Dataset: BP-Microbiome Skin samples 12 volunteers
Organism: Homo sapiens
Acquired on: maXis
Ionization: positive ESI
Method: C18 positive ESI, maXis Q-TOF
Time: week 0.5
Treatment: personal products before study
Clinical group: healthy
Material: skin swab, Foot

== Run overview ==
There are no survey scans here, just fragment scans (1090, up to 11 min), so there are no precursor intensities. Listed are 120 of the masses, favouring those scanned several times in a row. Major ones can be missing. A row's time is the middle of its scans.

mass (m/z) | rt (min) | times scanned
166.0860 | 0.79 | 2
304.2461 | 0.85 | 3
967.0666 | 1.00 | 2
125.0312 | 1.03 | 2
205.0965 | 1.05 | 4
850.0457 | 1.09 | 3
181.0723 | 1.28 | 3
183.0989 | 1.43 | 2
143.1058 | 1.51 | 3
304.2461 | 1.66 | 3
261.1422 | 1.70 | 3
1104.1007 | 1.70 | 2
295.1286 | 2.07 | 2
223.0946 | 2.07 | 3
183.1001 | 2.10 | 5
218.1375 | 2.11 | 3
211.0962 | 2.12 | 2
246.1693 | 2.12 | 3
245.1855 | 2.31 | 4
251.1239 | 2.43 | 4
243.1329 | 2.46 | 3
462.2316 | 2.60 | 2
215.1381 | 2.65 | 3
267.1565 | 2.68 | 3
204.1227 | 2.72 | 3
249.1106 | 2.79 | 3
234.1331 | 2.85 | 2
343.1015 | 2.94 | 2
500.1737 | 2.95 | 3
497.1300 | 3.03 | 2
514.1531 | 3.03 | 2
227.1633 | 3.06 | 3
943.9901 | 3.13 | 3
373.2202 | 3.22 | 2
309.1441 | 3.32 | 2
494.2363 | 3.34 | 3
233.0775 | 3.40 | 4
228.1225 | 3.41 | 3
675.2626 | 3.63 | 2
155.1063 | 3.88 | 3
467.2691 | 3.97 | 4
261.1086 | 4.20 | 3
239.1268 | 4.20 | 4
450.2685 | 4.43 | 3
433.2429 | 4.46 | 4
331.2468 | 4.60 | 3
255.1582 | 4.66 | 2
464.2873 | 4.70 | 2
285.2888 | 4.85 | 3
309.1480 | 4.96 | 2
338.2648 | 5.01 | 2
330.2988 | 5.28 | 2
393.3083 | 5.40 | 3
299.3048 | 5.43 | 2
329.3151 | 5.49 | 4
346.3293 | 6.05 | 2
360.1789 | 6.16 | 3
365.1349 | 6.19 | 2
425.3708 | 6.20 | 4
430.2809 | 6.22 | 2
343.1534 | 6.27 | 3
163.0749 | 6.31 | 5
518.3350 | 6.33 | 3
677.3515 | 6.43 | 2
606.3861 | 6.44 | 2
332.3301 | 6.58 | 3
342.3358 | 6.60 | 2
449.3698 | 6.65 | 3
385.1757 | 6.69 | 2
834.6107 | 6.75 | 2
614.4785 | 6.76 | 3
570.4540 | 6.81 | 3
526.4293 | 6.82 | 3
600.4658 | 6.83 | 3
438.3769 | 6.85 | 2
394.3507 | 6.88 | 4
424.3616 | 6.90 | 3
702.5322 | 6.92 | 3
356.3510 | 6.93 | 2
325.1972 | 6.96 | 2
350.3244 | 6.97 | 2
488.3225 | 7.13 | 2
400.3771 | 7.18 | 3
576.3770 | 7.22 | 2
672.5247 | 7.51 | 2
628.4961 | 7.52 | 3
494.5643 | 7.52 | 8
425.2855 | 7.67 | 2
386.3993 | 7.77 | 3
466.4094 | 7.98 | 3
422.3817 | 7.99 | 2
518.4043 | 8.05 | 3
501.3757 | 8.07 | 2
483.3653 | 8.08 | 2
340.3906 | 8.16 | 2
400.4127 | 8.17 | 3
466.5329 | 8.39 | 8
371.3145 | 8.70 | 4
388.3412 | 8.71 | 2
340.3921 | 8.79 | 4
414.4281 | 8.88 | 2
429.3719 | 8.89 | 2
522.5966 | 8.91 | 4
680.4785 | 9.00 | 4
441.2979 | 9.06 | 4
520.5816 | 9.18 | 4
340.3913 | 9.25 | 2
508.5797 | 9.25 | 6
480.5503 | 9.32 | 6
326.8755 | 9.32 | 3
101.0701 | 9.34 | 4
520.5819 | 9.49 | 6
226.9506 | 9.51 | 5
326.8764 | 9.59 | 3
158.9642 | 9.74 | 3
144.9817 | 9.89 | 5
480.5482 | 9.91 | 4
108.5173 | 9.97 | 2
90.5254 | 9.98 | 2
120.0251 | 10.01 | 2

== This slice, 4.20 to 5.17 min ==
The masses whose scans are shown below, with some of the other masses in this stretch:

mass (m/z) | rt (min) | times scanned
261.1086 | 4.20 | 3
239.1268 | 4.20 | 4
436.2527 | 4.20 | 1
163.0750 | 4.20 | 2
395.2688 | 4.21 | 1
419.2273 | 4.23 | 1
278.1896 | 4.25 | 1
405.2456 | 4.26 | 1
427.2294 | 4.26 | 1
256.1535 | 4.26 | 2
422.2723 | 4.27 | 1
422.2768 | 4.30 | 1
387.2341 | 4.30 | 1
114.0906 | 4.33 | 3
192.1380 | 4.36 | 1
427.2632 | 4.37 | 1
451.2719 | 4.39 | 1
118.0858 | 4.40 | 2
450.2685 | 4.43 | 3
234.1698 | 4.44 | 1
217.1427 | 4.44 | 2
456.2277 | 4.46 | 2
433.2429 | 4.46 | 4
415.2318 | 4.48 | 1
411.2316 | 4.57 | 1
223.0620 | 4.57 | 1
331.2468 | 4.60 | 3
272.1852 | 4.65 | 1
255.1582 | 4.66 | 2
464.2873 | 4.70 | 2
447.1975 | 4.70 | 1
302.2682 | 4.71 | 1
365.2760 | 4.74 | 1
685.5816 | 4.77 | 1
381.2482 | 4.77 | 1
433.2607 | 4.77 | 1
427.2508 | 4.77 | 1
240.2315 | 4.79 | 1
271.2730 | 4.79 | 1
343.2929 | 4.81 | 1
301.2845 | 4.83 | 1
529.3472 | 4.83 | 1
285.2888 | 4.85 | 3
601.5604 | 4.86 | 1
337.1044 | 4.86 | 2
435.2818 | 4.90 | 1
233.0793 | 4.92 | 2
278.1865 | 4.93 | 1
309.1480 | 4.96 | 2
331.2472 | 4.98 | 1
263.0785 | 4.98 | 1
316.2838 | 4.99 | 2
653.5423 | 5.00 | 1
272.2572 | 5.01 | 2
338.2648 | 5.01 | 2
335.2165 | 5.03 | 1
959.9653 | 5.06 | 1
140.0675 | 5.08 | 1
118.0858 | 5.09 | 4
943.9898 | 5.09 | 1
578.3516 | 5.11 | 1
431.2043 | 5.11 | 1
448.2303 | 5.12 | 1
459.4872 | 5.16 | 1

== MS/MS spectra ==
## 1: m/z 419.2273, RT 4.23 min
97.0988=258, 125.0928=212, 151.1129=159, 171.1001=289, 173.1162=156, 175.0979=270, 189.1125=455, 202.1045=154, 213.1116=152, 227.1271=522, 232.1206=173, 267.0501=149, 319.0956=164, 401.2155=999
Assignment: Best ion formula, uncertain: C20H35O9+.
Peak assignments: 151.1129 = C10H15O+ | 171.1001 = C9H15O3+ | 173.1162 = C9H17O3+ | 175.0979 = C8H15O4+ | 189.1125 = C9H17O4+ | 213.1116 = C11H17O4+ | 227.1271 = C12H19O4+ | 401.2155 = C20H33O8+ loss of H2O

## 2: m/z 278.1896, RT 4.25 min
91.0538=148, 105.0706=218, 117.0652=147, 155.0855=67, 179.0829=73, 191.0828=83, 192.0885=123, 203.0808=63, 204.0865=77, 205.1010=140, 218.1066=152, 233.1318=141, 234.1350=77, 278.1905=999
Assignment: Ion formula C20H24N+; adduct and structure open.

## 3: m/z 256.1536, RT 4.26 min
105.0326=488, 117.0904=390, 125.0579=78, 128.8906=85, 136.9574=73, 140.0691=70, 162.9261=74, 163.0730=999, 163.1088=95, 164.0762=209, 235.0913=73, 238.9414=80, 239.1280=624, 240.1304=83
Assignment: Likely formula C13H18O4 ([M+NH4]+, ion C13H22NO4+). Estimated probability 0.90. Class: Benzene and substituted derivatives. This scan alone may not settle the call.
Peak assignments: 105.0326 = C7H5O+ | 117.0904 = C6H13O2+ | 239.1280 = C13H19O4+ loss of NH3

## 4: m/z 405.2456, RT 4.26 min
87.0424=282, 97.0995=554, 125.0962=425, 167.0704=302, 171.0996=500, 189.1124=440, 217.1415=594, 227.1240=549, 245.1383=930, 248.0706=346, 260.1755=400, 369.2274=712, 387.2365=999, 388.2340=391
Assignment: Best ion formula, uncertain: C21H35F2O5+. This scan alone may not settle the call.

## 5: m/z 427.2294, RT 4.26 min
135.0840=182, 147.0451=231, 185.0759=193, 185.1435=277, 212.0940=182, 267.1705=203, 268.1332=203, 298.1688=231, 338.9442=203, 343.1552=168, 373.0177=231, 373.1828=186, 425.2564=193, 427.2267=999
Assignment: Best ion formula, uncertain: C21H34F2NaO5+. This ion alone may not settle the call.

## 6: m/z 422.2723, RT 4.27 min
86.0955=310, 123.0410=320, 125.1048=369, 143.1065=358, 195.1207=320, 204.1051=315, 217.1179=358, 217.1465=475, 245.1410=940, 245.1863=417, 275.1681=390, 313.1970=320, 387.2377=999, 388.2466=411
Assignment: Ion formula C20H40NO8+; adduct and structure open. This scan alone may not settle the call. Some main peaks are unassigned, so the spectrum may be mixed.

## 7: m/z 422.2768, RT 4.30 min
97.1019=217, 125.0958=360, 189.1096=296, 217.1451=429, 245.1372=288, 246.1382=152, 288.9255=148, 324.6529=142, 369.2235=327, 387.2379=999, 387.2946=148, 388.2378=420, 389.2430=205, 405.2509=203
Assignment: Ion formula C20H40NO8+; adduct and structure open. Estimated probability 0.97. Class: Fatty Acyls. This scan alone may not settle the call.
Peak assignments: 97.1019 = C7H13+ | 125.0958 = C8H13O+ | 245.1372 = C12H21O5+ | 369.2235 = C20H33O6+ loss of 2 H2O + NH3 | 387.2379 = C20H35O7+ loss of H2O + NH3 | 405.2509 = C20H37O8+ loss of NH3

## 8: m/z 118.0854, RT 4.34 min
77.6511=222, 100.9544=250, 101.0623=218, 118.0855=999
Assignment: Ion formula C5H12NO2+; adduct and structure open. This scan alone may not settle the call.

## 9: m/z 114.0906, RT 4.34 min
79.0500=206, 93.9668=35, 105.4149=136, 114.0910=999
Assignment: Ion formula C6H12NO+; adduct and structure open. This scan alone may not settle the call.

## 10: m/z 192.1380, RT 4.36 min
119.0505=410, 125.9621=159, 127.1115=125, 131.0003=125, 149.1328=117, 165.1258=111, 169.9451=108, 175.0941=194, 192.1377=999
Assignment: Best ion formula, uncertain: C12H18NO+. Estimated probability 0.88.
Peak assignments: 119.0505 = C8H7O+ loss of C4H11N | 127.1115 = C8H15O+ loss of C4H3N | 149.1328 = C11H17+ loss of HNCO | 165.1258 = C11H17O+ loss of HCN | 192.1377 = precursor

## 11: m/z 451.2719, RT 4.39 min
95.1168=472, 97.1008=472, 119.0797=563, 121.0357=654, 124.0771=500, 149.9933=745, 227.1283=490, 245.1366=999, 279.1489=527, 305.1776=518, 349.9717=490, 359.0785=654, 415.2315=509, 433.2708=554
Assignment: Best ion formula, uncertain: C21H40NO9+. The selected precursor is its M+1 isotope peak.

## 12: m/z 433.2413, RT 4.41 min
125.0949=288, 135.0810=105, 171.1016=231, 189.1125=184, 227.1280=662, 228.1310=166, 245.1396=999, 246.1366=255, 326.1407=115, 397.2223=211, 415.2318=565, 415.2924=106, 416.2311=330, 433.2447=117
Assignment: Best ion formula, uncertain: C21H37O9+.
Peak assignments: 125.0949 = C8H13O+ | 135.0810 = C9H11O+ | 171.1016 = C9H15O3+ | 189.1125 = C9H17O4+ | 227.1280 = C12H19O4+ | 245.1396 = C12H21O5+ | 397.2223 = C21H33O7+ loss of 2 H2O | 415.2318 = C21H35O8+ loss of H2O | 433.2447 = precursor

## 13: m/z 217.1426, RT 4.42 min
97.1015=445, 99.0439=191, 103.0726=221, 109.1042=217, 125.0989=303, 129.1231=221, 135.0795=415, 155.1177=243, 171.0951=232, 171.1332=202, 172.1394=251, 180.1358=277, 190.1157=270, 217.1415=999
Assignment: Best ion formula, uncertain: C11H21O4+.

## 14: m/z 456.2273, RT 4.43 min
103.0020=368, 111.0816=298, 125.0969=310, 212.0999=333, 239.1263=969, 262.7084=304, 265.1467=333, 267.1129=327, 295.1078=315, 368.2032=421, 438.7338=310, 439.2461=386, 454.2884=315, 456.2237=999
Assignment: Low-mass fragments fit 125.0969 C8H13O+, 111.0816 C7H11O+, 103.0020 C3H3O4+.

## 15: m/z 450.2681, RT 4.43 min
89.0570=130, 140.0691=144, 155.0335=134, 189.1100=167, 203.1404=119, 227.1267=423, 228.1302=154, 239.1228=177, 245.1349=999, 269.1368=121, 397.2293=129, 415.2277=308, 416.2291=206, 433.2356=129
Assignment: Ion formula C21H40NO9+; adduct and structure open. This scan alone may not settle the call.

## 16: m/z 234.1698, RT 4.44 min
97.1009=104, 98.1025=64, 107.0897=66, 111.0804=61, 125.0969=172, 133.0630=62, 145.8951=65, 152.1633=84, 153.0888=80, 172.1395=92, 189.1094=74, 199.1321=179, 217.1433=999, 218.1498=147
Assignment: Tentatively azelaic acid monoethyl ester, CCOC(=O)CCCCCCCC(=O)O (C11H20O4, [M+NH4]+). This scan alone may not settle the call. Estimated probability 0.62.
Peak assignments: 97.1009 = C7H13+ | 111.0804 = C7H11O+ | 125.0969 = C8H13O+ | 199.1321 = C11H19O3+ loss of H2O + NH3 | 217.1433 = C11H21O4+ loss of NH3
Ranked candidates for C11H20O4 [M+NH4]+: azelaic acid monoethyl ester, CCOC(=O)CCCCCCCC(=O)O (0.62) | not listed (0.38)

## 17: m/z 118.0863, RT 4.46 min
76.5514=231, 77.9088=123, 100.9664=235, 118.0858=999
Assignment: Ion formula C5H12NO2+; adduct and structure open. This scan alone may not settle the call.

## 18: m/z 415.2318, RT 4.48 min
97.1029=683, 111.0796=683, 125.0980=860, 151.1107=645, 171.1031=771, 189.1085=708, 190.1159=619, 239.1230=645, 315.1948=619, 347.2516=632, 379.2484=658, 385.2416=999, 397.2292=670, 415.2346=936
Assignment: Ion formula C21H35O8+; adduct and structure open. May be an in-source fragment. Some main peaks are unassigned, so the spectrum may be mixed.

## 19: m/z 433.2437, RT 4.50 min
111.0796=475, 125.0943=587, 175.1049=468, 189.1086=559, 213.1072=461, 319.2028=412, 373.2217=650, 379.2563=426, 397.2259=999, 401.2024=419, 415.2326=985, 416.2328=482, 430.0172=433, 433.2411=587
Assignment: Best ion formula, uncertain: C21H37O9+. This scan alone may not settle the call. Some main peaks are unassigned, so the spectrum may be mixed.

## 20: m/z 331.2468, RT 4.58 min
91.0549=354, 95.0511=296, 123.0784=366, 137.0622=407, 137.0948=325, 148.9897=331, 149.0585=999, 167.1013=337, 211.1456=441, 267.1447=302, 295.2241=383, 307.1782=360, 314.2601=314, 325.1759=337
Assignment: Losses from the precursor: 2 H2O to 295.2241. Low-mass fragments fit 91.0549 C7H7+. Possible markers: 91.0549 (benzyl or tropylium).

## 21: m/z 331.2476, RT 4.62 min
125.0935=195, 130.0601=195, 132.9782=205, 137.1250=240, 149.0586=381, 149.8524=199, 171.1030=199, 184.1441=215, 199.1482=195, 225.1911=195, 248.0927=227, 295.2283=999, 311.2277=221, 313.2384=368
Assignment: Best ion formula, uncertain: C18H35O5+. Some main peaks are unassigned, so the spectrum may be mixed.

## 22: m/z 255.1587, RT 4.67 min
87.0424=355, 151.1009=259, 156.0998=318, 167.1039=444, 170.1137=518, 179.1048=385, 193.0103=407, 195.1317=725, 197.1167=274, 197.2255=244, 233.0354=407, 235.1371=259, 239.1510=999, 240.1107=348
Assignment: Best ion formula, uncertain: C14H23O4+. This scan alone may not settle the call. Some main peaks are unassigned, so the spectrum may be mixed.

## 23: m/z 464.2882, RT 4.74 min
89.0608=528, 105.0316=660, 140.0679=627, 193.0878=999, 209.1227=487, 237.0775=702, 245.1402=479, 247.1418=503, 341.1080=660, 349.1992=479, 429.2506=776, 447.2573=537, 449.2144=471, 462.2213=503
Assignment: Losses from the precursor: H2O + NH3 to 429.2506. Low-mass fragments fit 89.0608 C4H9O2+. Possible markers: 89.0608 (polyethylene glycol unit).

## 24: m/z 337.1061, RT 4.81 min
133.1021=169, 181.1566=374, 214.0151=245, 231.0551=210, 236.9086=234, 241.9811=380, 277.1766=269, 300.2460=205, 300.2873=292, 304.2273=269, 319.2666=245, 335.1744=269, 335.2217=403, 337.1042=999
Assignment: Best ion formula, uncertain: C18H18NaO5+. This ion alone may not settle the call. Some main peaks are unassigned, so the spectrum may be mixed.

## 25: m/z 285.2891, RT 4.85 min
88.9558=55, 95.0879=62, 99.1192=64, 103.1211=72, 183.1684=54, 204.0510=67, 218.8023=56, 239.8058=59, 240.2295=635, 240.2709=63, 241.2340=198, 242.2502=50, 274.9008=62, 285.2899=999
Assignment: Ion formula C17H37N2O+; adduct and structure open. This scan alone may not settle the call.

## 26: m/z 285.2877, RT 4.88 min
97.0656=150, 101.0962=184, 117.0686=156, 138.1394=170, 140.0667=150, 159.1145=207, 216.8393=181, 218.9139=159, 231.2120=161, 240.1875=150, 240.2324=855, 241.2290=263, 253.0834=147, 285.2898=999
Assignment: Ion formula C17H37N2O+; adduct and structure open. This scan alone may not settle the call.

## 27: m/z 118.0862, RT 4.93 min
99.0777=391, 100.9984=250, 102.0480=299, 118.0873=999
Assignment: Ion formula C5H12NO2+; adduct and structure open.

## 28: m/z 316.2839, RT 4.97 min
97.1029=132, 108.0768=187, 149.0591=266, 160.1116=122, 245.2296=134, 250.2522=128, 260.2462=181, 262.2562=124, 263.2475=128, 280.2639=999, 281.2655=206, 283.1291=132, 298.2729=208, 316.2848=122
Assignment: Best ion formula, uncertain: C18H38NO3+.

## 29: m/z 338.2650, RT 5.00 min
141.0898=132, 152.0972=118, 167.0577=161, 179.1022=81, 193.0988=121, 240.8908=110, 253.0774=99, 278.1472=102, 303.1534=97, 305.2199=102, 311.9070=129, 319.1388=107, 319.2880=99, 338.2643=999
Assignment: Ion formula C18H37NNaO3+; adduct and structure open. This ion alone may not settle the call.

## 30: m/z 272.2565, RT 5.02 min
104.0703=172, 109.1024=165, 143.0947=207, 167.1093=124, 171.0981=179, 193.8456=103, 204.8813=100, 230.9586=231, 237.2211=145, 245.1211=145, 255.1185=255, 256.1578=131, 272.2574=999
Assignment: Best ion formula, uncertain: C16H34NO2+. This scan alone may not settle the call.

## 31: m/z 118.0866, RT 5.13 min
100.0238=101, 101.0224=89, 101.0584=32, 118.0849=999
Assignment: Best ion formula, uncertain: C5H12NO2+.

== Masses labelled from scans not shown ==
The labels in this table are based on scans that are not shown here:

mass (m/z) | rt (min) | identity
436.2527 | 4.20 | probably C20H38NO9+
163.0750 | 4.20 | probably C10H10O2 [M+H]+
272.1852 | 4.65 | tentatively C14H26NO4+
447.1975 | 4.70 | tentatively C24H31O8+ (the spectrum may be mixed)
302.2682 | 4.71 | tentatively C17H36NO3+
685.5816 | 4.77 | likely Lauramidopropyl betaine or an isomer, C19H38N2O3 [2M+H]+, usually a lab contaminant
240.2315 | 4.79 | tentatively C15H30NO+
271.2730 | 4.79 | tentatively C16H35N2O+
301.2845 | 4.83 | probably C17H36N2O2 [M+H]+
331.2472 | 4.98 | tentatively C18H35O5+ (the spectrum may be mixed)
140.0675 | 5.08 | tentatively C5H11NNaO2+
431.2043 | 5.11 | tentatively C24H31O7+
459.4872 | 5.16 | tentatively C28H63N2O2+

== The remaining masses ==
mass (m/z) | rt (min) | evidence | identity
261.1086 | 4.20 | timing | probably [M+Na]+ of the molecule that gives 256.1535 (C13H18O4)
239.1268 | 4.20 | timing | probably [M+H]+ of the molecule that gives 256.1535 (C13H18O4)
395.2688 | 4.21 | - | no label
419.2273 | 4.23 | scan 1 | tentatively C20H35O9+
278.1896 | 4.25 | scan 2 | probably C20H24N+
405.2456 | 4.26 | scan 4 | tentatively C21H35F2O5+
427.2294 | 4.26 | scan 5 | tentatively C21H34F2NaO5+
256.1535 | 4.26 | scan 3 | probably C13H18O4 [M+NH4]+
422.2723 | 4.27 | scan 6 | probably C20H40NO8+ (the spectrum may be mixed)
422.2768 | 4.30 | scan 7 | probably C20H40NO8+
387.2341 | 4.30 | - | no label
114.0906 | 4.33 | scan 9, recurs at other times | probably C6H12NO+ (perhaps background, or a peak's tail)
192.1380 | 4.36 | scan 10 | tentatively C12H18NO+
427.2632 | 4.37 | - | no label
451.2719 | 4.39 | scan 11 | perhaps an isotope peak of C21H40NO9+
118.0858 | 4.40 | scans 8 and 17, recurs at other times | probably C5H12NO2+ (perhaps background, or a peak's tail)
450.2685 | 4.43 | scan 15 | probably C21H40NO9+
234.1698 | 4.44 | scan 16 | tentatively azelaic acid monoethyl ester, C11H20O4 [M+NH4]+
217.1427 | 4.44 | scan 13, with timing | probably [M+H]+ of the molecule that gives 234.1698 (tentatively azelaic acid monoethyl ester)
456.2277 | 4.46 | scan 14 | no label
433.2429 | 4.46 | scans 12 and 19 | tentatively C21H37O9+
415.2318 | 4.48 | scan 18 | probably C21H35O8+ (the spectrum may be mixed)
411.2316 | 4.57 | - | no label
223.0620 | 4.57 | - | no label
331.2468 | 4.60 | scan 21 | tentatively C18H35O5+ (the spectrum may be mixed)
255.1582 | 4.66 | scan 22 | tentatively C14H23O4+ (the spectrum may be mixed)
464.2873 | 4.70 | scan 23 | no label
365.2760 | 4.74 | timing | probably [M+Na]+ of the molecule that gives 685.5816 (likely Lauramidopropyl betaine or an isomer), usually a lab contaminant
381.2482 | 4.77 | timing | probably [M+K]+ of the molecule that gives 685.5816 (likely Lauramidopropyl betaine or an isomer), usually a lab contaminant
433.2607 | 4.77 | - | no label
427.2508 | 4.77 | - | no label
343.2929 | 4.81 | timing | probably [M+H]+ of the molecule that gives 685.5816 (likely Lauramidopropyl betaine or an isomer), usually a lab contaminant
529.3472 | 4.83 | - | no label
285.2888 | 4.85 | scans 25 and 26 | probably C17H37N2O+
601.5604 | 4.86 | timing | probably [2M+H]+ of the molecule that gives 301.2845 (C17H36N2O2)
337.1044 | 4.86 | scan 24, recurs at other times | tentatively C18H18NaO5+ (the spectrum may be mixed) (perhaps background, or a peak's tail)
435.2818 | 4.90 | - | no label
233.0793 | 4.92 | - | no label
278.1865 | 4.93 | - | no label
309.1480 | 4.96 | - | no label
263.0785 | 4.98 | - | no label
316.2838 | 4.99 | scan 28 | tentatively C18H38NO3+
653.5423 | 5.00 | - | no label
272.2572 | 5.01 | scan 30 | tentatively C16H34NO2+
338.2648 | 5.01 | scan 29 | probably C18H37NNaO3+
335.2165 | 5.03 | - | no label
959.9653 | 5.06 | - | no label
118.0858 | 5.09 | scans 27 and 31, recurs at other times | probably C5H12NO2+ (perhaps background, or a peak's tail)
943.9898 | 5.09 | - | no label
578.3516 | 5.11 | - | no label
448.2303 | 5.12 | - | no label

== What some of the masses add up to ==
- At 4.26 min, 3 masses probably come from one molecule, C13H18O4: 256.1535 [M+NH4]+, 239.1268 [M+H]+ and 261.1086 [M+Na]+.
- At 4.44 min, 2 masses probably come from one molecule, tentatively azelaic acid monoethyl ester (C11H20O4): 234.1698 [M+NH4]+ and 217.1427 [M+H]+.
- At 4.77 min, 4 masses probably come from one molecule, likely Lauramidopropyl betaine or an isomer (C19H38N2O3), usually a lab contaminant: 685.5816 [2M+H]+, 343.2929 [M+H]+, 365.2760 [M+Na]+ and 381.2482 [M+K]+.
- At 4.83 min, 2 masses probably come from one molecule, C17H36N2O2: 301.2845 [M+H]+ and 601.5604 [2M+H]+.